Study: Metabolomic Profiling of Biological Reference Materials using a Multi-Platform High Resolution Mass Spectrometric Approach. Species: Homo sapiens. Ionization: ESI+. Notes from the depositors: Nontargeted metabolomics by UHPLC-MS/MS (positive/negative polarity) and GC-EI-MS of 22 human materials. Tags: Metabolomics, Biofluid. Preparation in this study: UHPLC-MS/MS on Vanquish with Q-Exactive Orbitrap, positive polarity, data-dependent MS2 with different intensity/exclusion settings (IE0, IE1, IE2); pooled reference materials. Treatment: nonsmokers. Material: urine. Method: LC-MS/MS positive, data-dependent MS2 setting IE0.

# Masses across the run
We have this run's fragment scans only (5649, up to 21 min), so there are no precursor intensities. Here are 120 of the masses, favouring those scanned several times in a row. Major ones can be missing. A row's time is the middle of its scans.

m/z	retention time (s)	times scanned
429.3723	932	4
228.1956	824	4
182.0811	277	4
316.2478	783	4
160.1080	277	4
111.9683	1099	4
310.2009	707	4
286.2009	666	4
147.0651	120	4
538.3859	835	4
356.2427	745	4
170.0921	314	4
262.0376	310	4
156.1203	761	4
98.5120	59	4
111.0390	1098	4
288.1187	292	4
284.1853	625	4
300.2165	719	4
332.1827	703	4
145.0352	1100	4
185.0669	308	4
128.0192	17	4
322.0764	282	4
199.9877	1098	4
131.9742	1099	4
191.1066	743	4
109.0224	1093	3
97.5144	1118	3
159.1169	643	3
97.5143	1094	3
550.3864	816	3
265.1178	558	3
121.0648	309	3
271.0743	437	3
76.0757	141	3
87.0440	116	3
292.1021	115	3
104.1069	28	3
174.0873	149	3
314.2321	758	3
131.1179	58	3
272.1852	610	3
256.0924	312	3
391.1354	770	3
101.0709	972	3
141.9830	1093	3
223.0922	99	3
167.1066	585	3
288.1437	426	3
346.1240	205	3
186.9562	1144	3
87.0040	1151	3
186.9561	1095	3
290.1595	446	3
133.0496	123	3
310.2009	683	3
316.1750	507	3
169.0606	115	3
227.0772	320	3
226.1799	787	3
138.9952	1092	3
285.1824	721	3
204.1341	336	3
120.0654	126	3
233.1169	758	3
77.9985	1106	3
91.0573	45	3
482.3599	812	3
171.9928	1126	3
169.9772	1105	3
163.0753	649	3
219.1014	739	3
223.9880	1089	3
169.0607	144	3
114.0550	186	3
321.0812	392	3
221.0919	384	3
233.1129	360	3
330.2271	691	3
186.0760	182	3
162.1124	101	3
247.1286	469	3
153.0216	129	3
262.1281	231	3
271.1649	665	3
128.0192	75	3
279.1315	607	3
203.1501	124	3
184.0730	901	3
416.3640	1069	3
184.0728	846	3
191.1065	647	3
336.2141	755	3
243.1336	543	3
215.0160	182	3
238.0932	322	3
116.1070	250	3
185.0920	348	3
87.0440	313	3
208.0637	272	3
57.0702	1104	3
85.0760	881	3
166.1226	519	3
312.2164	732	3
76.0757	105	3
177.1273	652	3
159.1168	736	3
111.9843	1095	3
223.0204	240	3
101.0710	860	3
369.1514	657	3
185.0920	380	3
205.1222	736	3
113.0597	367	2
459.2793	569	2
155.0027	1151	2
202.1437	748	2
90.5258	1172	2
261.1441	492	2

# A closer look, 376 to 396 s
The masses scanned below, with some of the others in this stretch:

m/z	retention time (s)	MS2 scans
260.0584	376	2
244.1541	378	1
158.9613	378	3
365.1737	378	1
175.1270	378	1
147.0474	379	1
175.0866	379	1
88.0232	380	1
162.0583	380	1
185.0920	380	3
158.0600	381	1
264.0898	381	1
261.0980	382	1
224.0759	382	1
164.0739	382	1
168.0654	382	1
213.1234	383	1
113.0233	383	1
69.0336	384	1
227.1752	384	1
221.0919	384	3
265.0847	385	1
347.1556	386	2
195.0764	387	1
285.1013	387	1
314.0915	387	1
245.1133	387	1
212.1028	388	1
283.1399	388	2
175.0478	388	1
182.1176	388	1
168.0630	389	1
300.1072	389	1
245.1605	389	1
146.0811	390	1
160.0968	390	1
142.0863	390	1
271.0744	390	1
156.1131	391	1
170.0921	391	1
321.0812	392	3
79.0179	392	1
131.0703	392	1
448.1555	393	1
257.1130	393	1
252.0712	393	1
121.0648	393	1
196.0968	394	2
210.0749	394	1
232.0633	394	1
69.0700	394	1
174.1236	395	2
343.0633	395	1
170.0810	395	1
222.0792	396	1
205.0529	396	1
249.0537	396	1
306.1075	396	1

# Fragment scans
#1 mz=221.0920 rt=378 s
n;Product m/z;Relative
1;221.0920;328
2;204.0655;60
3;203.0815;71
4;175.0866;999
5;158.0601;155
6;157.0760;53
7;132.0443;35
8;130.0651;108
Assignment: Ion C11H13N2O3+, likely [M+H]+ of C11H12N2O3; structure open. Likely class: Indoles and derivatives.
Peaks: m/z 221.0920 C11H13N2O3+ precursor; m/z 204.0655 C11H10NO3+ loss of NH3; m/z 203.0815 C11H11N2O2+ loss of H2O; m/z 175.0866 C10H11N2O+ loss of CH2O2; m/z 158.0601 C10H8NO+ loss of CH5NO2; m/z 157.0760 C10H9N2+ loss of CH2O2 + H2O; m/z 130.0651 C9H8N+ loss of C2H5NO3
Possible structures for C11H12N2O3 [M+H]+ (probability): Oxindolylalanine, NC(CC1C(=O)Nc2ccccc21)C(=O)O (59%); O=C(O)C1CC2c3ccccc3NOC2N1 (4%); 2-(3-amino-2-oxo-3,4-dihydro-1H-quinolin-4-yl)acetic acid, NC1C(=O)Nc2ccccc2C1CC(=O)O (4%); O=C(O)C1CC2(O)c3ccccc3NC2N1 (3%); something else (30%)

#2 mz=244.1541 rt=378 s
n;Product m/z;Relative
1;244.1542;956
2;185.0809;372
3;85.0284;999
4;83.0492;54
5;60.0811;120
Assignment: C12H22NO4, seen as [M]+: CAR 5:1. Class: acylcarnitine.
Peaks: m/z 244.1542 C12H22NO4+ precursor; m/z 185.0809 C9H13O4+ loss of C3H9N; m/z 85.0284 C4H5O2+ loss of C8H17NO2; m/z 83.0492 C5H7O+ loss of C7H15NO3; m/z 60.0811 C3H10N+ loss of C9H12O4

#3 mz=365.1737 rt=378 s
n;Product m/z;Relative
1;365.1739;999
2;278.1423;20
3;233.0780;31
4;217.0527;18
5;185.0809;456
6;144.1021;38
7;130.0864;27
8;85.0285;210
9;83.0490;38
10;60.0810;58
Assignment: Ion C15H29N2O6S+, likely [M+H]+ of C15H28N2O6S; structure open.
Peaks: m/z 365.1739 C15H29N2O6S+ precursor; m/z 278.1423 C12H24NO4S+ loss of C3H5NO2; m/z 217.0527 C9H13O4S+ loss of C6H16N2O2; m/z 185.0809 C9H13O4+ loss of C6H16N2O2S; m/z 144.1021 C7H14NO2+; m/z 130.0864 C6H12NO2+; m/z 85.0285 C4H5O2+; m/z 83.0490 C5H7O+; m/z 60.0810 C3H10N+
Possible structures for C15H28N2O6S [M+H]+ (probability): CC(SCC(N)C(=O)O)C(C)C(=O)OC(CC(=O)[O-])C[N+](C)(C)C (in silico) (12%); something else (88%)

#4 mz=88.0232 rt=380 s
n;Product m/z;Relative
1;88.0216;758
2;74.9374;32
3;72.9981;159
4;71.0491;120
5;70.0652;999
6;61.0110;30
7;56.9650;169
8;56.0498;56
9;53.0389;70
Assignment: Low-mass fragments fit 56.0498 C3H6N+.

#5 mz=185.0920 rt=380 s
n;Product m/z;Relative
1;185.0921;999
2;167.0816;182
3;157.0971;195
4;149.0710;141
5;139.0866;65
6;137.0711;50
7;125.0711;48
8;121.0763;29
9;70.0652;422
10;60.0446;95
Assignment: Ion C8H13N2O3+, likely [M+H]+ of C8H12N2O3; structure open.
Peaks: m/z 185.0921 C8H13N2O3+ precursor; m/z 167.0816 C8H11N2O2+ loss of H2O; m/z 157.0971 C7H13N2O2+ loss of CO; m/z 149.0710 C8H9N2O+ loss of 2 H2O; m/z 139.0866 C7H11N2O+ loss of CH2O2; m/z 137.0711 C7H9N2O+ loss of CH4O2; m/z 125.0711 C6H9N2O+ loss of C2H4O2; m/z 121.0763 C7H9N2+ loss of CH2O2 + H2O; m/z 70.0652 C4H8N+ loss of C4H5NO3; m/z 60.0446 C2H6NO+ loss of C6H7NO2
Possible structures for C8H12N2O3 [M+H]+ (probability): O=C1NC(CO)C(=O)N2CCCC12 (32%); 3-[3-(hydroxymethyl)pyrazin-2-yl]propane-1,2-diol, OCc1nccnc1CC(O)CO (3%); something else (65%)

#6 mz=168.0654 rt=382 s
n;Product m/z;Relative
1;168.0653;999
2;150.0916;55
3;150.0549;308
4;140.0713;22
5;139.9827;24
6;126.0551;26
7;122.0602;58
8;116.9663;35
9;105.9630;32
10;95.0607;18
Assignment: Ion C8H10NO3+, likely [M+H]+ of C8H9NO3; structure open.
Peaks: m/z 168.0653 C8H10NO3+ precursor; m/z 150.0549 C8H8NO2+ loss of H2O; m/z 140.0713 C7H10NO2+ loss of CO; m/z 126.0551 C6H8NO2+ loss of C2H2O; m/z 122.0602 C7H8NO+ loss of CH2O2

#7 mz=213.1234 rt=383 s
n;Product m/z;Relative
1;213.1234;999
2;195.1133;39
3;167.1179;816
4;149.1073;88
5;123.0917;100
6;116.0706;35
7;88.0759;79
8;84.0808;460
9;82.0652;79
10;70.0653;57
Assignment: Ion C10H17N2O3+, likely [M+H]+ of C10H16N2O3; structure open. Likely class: Carboxylic acids and derivatives.
Peaks: m/z 213.1234 C10H17N2O3+ precursor; m/z 195.1133 C10H15N2O2+ loss of H2O; m/z 167.1179 C9H15N2O+ loss of CH2O2; m/z 149.1073 C9H13N2+ loss of CH2O2 + H2O; m/z 123.0917 C7H11N2+ loss of C3H6O3; m/z 116.0706 C5H10NO2+ loss of C5H7NO; m/z 88.0759 C4H10NO+ loss of C6H7NO2; m/z 84.0808 C5H10N+ loss of C5H7NO3; m/z 82.0652 C5H8N+ loss of C5H9NO3; m/z 70.0653 C4H8N+ loss of C6H9NO3
Possible structures for C10H16N2O3 [M+H]+ (probability): Pro-Pro, O=C(O)C1CCCN1C(=O)C1CCCN1 (20%); something else (80%)

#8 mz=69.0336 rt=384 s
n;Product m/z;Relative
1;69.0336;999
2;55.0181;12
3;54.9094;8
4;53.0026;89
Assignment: Best ion formula, uncertain: C4H5O+.
Peaks: m/z 69.0336 C4H5O+ precursor; m/z 55.0181 C3H3O+ loss of CH2; m/z 53.0026 C3HO+ loss of CH4
Possible structures for C4H4O [M+H]+ (probability): bicyclo[1.1.0]butan-2-one, O=C1C2CC12 (14%); cyclobutadienol, OC1=CC=C1 (9%); 5-oxabicyclo[2.1.0]pent-1-ene, C1=C2OC2C1 (6%); something else (71%)

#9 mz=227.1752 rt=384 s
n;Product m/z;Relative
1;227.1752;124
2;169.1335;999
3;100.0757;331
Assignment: Ion C12H23N2O2+, likely [M+H]+ of C12H22N2O2; structure open.
Peaks: m/z 227.1752 C12H23N2O2+ precursor; m/z 169.1335 C9H17N2O+ loss of C3H6O; m/z 100.0757 C5H10NO+ loss of C7H13NO

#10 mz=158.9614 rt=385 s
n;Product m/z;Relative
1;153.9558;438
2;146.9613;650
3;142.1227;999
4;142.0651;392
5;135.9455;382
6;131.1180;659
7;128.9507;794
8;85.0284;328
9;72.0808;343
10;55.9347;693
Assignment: Likely salt cluster ion.

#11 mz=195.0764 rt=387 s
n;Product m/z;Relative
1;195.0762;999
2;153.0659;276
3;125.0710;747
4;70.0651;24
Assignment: [M+H-H2O]+ of C9H12N2O4; a weak lead is O=C(O)CC1NC(=O)C2CCCN2C1=O or something close to it.
Peaks: m/z 195.0762 C9H11N2O3+ precursor; m/z 153.0659 C7H9N2O2+ loss of C2H2O; m/z 125.0710 C6H9N2O+ loss of C3H2O2

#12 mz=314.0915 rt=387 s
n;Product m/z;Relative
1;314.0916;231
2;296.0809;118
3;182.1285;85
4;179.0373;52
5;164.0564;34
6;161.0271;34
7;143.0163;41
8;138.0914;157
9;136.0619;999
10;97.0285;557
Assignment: C11H15N5O4S, [M+H]+: 5'-Deoxy-5'-(methylsulfinyl)adenosine or an isomer (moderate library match). OC1C(O)C(CS(C)=O)OC1n1cnc2c(N)ncnc21. Class: Nucleosides, nucleotides, and analogues > 5'-deoxyribonucleosides.
Peaks: m/z 314.0916 C11H16N5O4S+ precursor; m/z 164.0564 C6H6N5O+ loss of C5H10O3S; m/z 143.0163 C6H7O2S+ loss of C5H9N5O2; m/z 136.0619 C5H6N5+ loss of C6H10O4S; m/z 97.0285 C5H5O2+

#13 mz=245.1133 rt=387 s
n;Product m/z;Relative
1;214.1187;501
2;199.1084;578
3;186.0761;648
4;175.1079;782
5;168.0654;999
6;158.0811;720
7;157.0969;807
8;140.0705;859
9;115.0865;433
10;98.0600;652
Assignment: Composition C10H17N2O5+; not identified further.
Peaks: m/z 199.1084 C9H15N2O3+ loss of CH2O2; m/z 186.0761 C8H12NO4+ loss of C2H5NO; m/z 175.1079 C7H15N2O3+ loss of C3H2O2; m/z 168.0654 C8H10NO3+ loss of C2H7NO2; m/z 158.0811 C7H12NO3+ loss of C3H5NO2; m/z 157.0969 C7H13N2O2+ loss of C3H4O3; m/z 140.0705 C7H10NO2+ loss of C3H7NO3; m/z 115.0865 C5H11N2O+ loss of C5H6O4; m/z 98.0600 C5H8NO+ loss of C5H9NO4

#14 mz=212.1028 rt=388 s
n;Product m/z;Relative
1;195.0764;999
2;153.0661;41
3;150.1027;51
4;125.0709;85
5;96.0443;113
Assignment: Ion C9H14N3O3+, likely [M+H]+ of C9H13N3O3; structure open.
Peaks: m/z 195.0764 C9H11N2O3+ loss of NH3; m/z 153.0661 C7H9N2O2+ loss of C2H5NO; m/z 150.1027 C8H12N3+ loss of CH2O3; m/z 125.0709 C6H9N2O+ loss of C3H5NO2; m/z 96.0443 C5H6NO+ loss of C4H8N2O2

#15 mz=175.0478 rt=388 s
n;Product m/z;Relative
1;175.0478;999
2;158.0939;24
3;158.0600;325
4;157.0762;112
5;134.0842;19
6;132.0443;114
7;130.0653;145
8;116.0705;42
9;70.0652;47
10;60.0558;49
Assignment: Best ion formula, uncertain: C7H8N2NaO2+. Another ion of the same compound would help confirm this.

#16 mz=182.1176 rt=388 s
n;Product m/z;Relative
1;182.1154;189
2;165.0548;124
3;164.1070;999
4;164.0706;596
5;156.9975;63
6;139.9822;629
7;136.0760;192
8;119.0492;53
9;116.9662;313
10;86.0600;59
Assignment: Ion C10H16NO2+, likely [M+H]+ of C10H15NO2; structure open.

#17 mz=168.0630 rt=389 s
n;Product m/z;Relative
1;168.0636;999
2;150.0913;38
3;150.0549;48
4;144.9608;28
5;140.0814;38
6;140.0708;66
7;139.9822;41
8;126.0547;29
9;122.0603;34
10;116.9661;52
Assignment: Best ion formula, uncertain: C6H11NNaO3+. Another ion of the same compound would help confirm this.

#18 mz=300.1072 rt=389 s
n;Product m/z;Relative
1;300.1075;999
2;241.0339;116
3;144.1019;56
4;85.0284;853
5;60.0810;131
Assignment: Composition C13H18NO7+; not identified further. Likely class: Furans.
Peaks: m/z 300.1075 C13H18NO7+ precursor; m/z 241.0339 C10H9O7+ loss of C3H9N; m/z 144.1019 C7H14NO2+ loss of C6H4O5; m/z 85.0284 C4H5O2+; m/z 60.0810 C3H10N+

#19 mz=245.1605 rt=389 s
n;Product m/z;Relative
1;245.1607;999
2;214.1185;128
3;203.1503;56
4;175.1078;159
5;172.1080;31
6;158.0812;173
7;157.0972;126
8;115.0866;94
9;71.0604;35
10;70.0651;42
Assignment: Ion C10H21N4O3+, likely [M+H]+ of C10H20N4O3; structure open. Likely class: Carboxylic acids and derivatives.
Peaks: m/z 245.1607 C10H21N4O3+ precursor; m/z 214.1185 C9H16N3O3+ loss of CH5N; m/z 203.1503 C8H19N4O2+ loss of C2H2O; m/z 175.1078 C7H15N2O3+ loss of C3H6N2; m/z 172.1080 C7H14N3O2+ loss of C3H7NO; m/z 158.0812 C7H12NO3+ loss of C3H9N3; m/z 157.0972 C7H13N2O2+ loss of C3H8N2O; m/z 115.0866 C5H11N2O+ loss of C5H10N2O2; m/z 71.0604 C3H7N2+ loss of C7H14N2O3; m/z 70.0651 C4H8N+ loss of C6H13N3O3
Possible structures for C10H20N4O3 [M+H]+ (probability): CN=C(NC)NCCCC(NC(C)=O)C(=O)O (in silico) (23%); something else (77%)

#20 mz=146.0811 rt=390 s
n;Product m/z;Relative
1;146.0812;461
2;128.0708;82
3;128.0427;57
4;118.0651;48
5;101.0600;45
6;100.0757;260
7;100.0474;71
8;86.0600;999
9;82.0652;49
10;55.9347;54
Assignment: Ion C6H12NO3+, likely [M+H]+ of C6H11NO3; structure open.
Peaks: m/z 146.0812 C6H12NO3+ precursor; m/z 128.0708 C6H10NO2+ loss of H2O; m/z 101.0600 C5H9O2+ loss of CH3NO; m/z 100.0757 C5H10NO+ loss of CH2O2; m/z 86.0600 C4H8NO+ loss of C2H4O2; m/z 82.0652 C5H8N+ loss of CH2O2 + H2O
Possible structures for C6H11NO3 [M+H]+ (probability): 4-acetamidobutanoate, CC(=O)NCCCC(=O)O (48%); something else (52%)

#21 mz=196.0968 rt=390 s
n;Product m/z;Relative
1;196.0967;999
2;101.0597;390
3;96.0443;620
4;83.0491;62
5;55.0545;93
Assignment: Composition C10H14NO3+; not identified further.
Peaks: m/z 196.0967 C10H14NO3+ precursor; m/z 101.0597 C5H9O2+ loss of C5H5NO; m/z 96.0443 C5H6NO+ loss of C5H8O2; m/z 83.0491 C5H7O+ loss of C5H7NO2; m/z 55.0545 C4H7+ loss of C6H7NO3
Possible structures for C10H13NO3 [M+H]+ (probability): 5-(4-oxo-1-pyridinyl)pentanoic acid, O=C(O)CCCCn1ccc(=O)cc1 (14%); O=C([O-])CCCC[n+]1cccc(O)c1 (in silico) (3%); something else (83%)

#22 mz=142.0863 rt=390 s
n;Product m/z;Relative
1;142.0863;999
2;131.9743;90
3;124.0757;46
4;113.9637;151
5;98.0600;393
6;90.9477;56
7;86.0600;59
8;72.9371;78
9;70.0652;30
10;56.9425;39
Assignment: Composition C7H12NO2+; not identified further.
Peaks: m/z 142.0863 C7H12NO2+ precursor; m/z 124.0757 C7H10NO+ loss of H2O; m/z 98.0600 C5H8NO+ loss of C2H4O; m/z 86.0600 C4H8NO+ loss of C3H4O; m/z 70.0652 C4H8N+ loss of C3H4O2

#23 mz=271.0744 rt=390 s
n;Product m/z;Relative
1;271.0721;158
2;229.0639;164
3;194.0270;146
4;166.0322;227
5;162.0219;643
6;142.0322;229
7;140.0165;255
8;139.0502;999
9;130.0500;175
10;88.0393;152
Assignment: Ion C11H15N2O4S+, likely [M+H]+ of C11H14N2O4S; structure open. Likely class: Carboxylic acids and derivatives.
Peaks: m/z 271.0721 C11H15N2O4S+ precursor; m/z 229.0639 C9H13N2O3S+ loss of C2H2O; m/z 194.0270 C9H8NO2S+ loss of C2H7NO2; m/z 166.0322 C8H8NOS+ loss of C3H7NO3; m/z 162.0219 C5H8NO3S+ loss of C6H7NO; m/z 142.0322 C6H8NOS+ loss of C5H7NO3; m/z 140.0165 C6H6NOS+ loss of C5H9NO3; m/z 139.0502 C6H7N2O2+ loss of C5H8O2S; m/z 130.0500 C5H8NO3+ loss of C6H7NOS; m/z 88.0393 C3H6NO2+ loss of C8H9NO2S
Possible structures for C11H14N2O4S [M+H]+ (probability): 3-(Cystein-S-yl)paracetamol, CC(=O)Nc1ccc(O)c(SCC(N)C(=O)O)c1 (10%); CC(=O)NC(CSc1cc(N)ccc1O)C(=O)O (in silico) (7%); CC(=O)NC(CSc1cc(O)ccc1N)C(=O)O (in silico) (4%); something else (79%)

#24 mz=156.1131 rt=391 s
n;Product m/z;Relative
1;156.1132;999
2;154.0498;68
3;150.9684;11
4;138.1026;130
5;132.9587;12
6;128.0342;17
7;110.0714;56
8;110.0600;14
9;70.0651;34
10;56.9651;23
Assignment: Ion C7H14N3O+, likely [M+H]+ of C7H13N3O; structure open.
Peaks: m/z 156.1132 C7H14N3O+ precursor; m/z 138.1026 C7H12N3+ loss of H2O; m/z 110.0714 C5H8N3+ loss of C2H6O; m/z 110.0600 C6H8NO+ loss of CH6N2; m/z 70.0651 C4H8N+ loss of C3H6N2O

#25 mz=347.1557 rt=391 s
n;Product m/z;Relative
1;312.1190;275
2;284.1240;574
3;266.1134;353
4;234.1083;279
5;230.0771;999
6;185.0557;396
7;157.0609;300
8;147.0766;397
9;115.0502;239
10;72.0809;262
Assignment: Ion C13H23N4O7+, likely [M+H]+ of C13H22N4O7; structure open.
Peaks: m/z 312.1190 C13H18N3O6+ loss of H2O + NH3; m/z 284.1240 C12H18N3O5+ loss of CH5NO2; m/z 266.1134 C12H16N3O4+; m/z 234.1083 C8H16N3O5+ loss of C5H7NO2; m/z 230.0771 C8H12N3O5+ loss of C5H11NO2; m/z 185.0557 C7H9N2O4+ loss of C6H14N2O3; m/z 157.0609 C6H9N2O3+ loss of C7H14N2O4; m/z 147.0766 C5H11N2O3+; m/z 115.0502 C4H7N2O2+; m/z 72.0809 C4H10N+

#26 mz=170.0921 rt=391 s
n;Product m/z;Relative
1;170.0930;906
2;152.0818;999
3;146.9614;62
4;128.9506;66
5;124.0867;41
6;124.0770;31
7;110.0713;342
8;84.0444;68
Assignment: Ion C7H12N3O2+, likely [M+H]+ of C7H11N3O2; structure open.
Peaks: m/z 170.0930 C7H12N3O2+ precursor; m/z 152.0818 C7H10N3O+ loss of H2O; m/z 124.0867 C6H10N3+ loss of CH2O2; m/z 110.0713 C5H8N3+ loss of C2H4O2; m/z 84.0444 C4H6NO+ loss of C3H6N2O

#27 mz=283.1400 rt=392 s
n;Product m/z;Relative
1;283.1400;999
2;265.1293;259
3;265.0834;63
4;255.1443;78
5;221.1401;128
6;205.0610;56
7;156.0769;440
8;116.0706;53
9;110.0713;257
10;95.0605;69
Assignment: Ion C12H19N4O4+, likely [M+H]+ of C12H18N4O4; structure open. Likely class: Carboxylic acids and derivatives.
Peaks: m/z 283.1400 C12H19N4O4+ precursor; m/z 265.1293 C12H17N4O3+ loss of H2O; m/z 255.1443 C11H19N4O3+ loss of CO; m/z 221.1401 C11H17N4O+ loss of CH2O3; m/z 205.0610 C10H9N2O3+; m/z 156.0769 C6H10N3O2+ loss of C6H9NO2; m/z 116.0706 C5H10NO2+ loss of C7H9N3O2; m/z 110.0713 C5H8N3+ loss of C7H11NO4; m/z 95.0605 C5H7N2+ loss of C7H12N2O4

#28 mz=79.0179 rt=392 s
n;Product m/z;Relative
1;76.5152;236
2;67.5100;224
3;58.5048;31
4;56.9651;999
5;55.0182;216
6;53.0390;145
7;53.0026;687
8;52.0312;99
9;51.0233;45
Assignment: Composition C5H3O+; not identified further. Another ion of the same compound would help confirm this.

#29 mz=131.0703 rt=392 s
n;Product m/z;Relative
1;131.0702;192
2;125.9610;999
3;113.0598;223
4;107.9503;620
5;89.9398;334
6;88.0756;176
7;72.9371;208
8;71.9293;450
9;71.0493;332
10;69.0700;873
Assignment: Tentatively Mevalolactone, CC1(O)CCOC(=O)C1 (C6H10O3, [M+H]+).

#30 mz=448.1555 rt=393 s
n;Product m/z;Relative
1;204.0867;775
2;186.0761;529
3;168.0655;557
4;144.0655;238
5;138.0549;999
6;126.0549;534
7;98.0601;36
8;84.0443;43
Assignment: Ion C17H26N3O11+, likely [M+H]+ of C17H25N3O11; structure open. Likely class: Organooxygen compounds.
Peaks: m/z 204.0867 C8H14NO5+; m/z 186.0761 C8H12NO4+; m/z 168.0655 C8H10NO3+; m/z 144.0655 C6H10NO3+; m/z 138.0549 C7H8NO2+; m/z 126.0549 C6H8NO2+; m/z 84.0443 C4H6NO+
Possible structures for C17H25N3O11 [M+H]+ (probability): CC(=O)NC1C(OCC2OC(n3ccc(=O)[nH]c3=O)C(O)C2O)OC(CO)C(O)C1O (in silico) (6%); CC(=O)NC1C(OC2C(CO)OC(n3ccc(=O)[nH]c3=O)C2O)OC(CO)C(O)C1O (in silico) (5%); something else (89%)

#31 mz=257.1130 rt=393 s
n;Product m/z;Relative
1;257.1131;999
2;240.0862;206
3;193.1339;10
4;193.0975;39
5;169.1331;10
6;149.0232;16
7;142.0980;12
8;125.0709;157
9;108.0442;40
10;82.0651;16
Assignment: Tentatively 1-(beta-Ribofuranosyl)-1,4-dihydronicotinamide, NC(=O)C1=CN(C2OC(CO)C(O)C2O)C=CC1 (C11H16N2O5, [M+H]+).
Peaks: m/z 257.1131 C11H17N2O5+ precursor; m/z 240.0862 C11H14NO5+ loss of NH3; m/z 193.0975 C10H13N2O2+ loss of CH2O2 + H2O; m/z 169.1331 C9H17N2O+ loss of C2O4; m/z 149.0232 C8H5O3+; m/z 125.0709 C6H9N2O+ loss of C5H8O4; m/z 108.0442 C6H6NO+ loss of C5H11NO4; m/z 82.0651 C5H8N+ loss of C6H9NO5
Possible structures for C11H16N2O5 [M+H]+ (probability): 1-(beta-Ribofuranosyl)-1,4-dihydronicotinamide, NC(=O)C1=CN(C2OC(CO)C(O)C2O)C=CC1 (57%); NC(=O)C1=CN(C2(O)COC(CO)C2O)C=CC1 (3%); something else (40%)

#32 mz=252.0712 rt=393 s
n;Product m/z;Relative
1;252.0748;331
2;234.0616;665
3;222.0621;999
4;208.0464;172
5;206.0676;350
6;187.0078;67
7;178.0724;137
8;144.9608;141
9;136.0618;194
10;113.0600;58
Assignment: Mass differences fit H2O to 234.0616. Low-mass fragments fit 136.0618 C5H6N5+. Often a marker: 136.0618 (protonated adenine); isomers are possible.

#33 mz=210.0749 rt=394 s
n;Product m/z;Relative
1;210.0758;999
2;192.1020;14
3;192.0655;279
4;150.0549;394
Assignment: Ion C10H12NO4+, likely [M+H]+ of C10H11NO4; structure open.
Peaks: m/z 210.0758 C10H12NO4+ precursor; m/z 192.0655 C10H10NO3+ loss of H2O; m/z 150.0549 C8H8NO2+ loss of C2H4O2

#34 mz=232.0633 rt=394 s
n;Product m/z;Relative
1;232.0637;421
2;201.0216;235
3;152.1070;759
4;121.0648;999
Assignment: Best structure, with high confidence: N-Methyltyramine sulfate, CNCCc1ccc(OS(=O)(=O)O)cc1 (C9H13NO4S, [M+H]+). Likely class: Organic sulfuric acids and derivatives.
Peaks: m/z 232.0637 C9H14NO4S+ precursor; m/z 201.0216 C8H9O4S+ loss of CH5N; m/z 152.1070 C9H14NO+ loss of SO3; m/z 121.0648 C8H9O+ loss of CH5NO3S
Possible structures for C9H13NO4S [M+H]+ (probability): N-Methyltyramine sulfate, CNCCc1ccc(OS(=O)(=O)O)cc1 (93%); something else (7%)

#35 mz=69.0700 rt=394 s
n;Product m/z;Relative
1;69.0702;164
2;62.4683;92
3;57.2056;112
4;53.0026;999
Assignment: Best ion formula, uncertain: C5H9+. A better scan would help confirm this.

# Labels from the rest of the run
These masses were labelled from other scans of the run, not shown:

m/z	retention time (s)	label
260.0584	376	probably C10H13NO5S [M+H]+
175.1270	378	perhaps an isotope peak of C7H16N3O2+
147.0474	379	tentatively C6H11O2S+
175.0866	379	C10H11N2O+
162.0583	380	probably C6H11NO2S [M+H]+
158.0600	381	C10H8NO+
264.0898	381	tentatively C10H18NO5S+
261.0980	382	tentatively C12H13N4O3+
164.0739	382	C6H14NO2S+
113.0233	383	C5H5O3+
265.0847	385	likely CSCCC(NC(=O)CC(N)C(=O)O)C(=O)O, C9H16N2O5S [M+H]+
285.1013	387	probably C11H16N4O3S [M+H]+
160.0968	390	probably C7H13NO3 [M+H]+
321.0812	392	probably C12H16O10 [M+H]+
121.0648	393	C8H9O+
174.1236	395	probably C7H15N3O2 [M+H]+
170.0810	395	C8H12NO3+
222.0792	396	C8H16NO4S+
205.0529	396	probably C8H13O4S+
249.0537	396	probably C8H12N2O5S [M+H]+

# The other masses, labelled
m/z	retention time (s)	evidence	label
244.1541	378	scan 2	putatively CAR 5:1, C12H22NO4 [M]+
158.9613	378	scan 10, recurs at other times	probably a salt cluster ion (perhaps background, or a peak's tail)
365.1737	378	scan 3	probably C15H28N2O6S [M+H]+
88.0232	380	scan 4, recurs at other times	unassigned (perhaps background, or a peak's tail)
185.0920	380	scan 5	probably C8H12N2O3 [M+H]+
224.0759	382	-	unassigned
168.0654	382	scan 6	probably C8H9NO3 [M+H]+
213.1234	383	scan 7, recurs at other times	probably C10H16N2O3 [M+H]+ (perhaps background, or a peak's tail)
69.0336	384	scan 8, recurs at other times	tentatively C4H5O+ (perhaps background, or a peak's tail)
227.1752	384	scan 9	probably C12H22N2O2 [M+H]+
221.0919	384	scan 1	probably C11H12N2O3 [M+H]+
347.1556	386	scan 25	probably C13H22N4O7 [M+H]+
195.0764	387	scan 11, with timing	tentatively O=C(O)CC1NC(=O)C2CCCN2C1=O or an isomer, C9H12N2O4 [M+H-H2O]+, though it may just be [M+H-NH3]+ of the molecule that gives 212.1028 (C9H13N3O3)
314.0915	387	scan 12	tentatively 5'-Deoxy-5'-(methylsulfinyl)adenosine or an isomer, C11H15N5O4S [M+H]+
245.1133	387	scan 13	C10H17N2O5+
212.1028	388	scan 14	probably C9H13N3O3 [M+H]+
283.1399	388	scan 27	probably C12H18N4O4 [M+H]+
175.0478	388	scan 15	tentatively C7H8N2NaO2+
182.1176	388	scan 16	probably C10H15NO2 [M+H]+
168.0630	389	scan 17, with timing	probably [M+Na]+ of the molecule that gives 146.0811 (C6H11NO3)
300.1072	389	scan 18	C13H18NO7+
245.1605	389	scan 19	probably C10H20N4O3 [M+H]+
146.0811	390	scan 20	probably C6H11NO3 [M+H]+
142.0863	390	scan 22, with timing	probably [M+H-H2O]+ of the molecule that gives 160.0968 (C7H13NO3)
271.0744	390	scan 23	probably C11H14N2O4S [M+H]+
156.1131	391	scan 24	probably C7H13N3O [M+H]+
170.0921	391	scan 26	probably C7H11N3O2 [M+H]+
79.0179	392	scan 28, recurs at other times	probably C5H3O+ (perhaps background, or a peak's tail)
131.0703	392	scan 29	tentatively Mevalolactone, C6H10O3 [M+H]+
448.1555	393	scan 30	probably C17H25N3O11 [M+H]+
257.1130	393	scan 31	tentatively 1-(beta-Ribofuranosyl)-1,4-dihydronicotinamide, C11H16N2O5 [M+H]+
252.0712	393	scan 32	unassigned
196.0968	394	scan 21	C10H14NO3+
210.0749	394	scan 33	probably C10H11NO4 [M+H]+
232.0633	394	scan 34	N-Methyltyramine sulfate, C9H13NO4S [M+H]+
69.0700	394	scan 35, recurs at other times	tentatively C5H9+ (perhaps background, or a peak's tail)
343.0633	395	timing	probably [M+Na]+ of the molecule that gives 321.0812 (C12H16O10)
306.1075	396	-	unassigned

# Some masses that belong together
- At 390 s, 2 masses probably come from one molecule, C6H11NO3: 146.0811 [M+H]+ and 168.0630 [M+Na]+.
- At 390 s, 2 masses probably come from one molecule, C7H13NO3: 160.0968 [M+H]+ and 142.0863 [M+H-H2O]+.
- At 392 s, 2 masses probably come from one molecule, C12H16O10: 321.0812 [M+H]+ and 343.0633 [M+Na]+.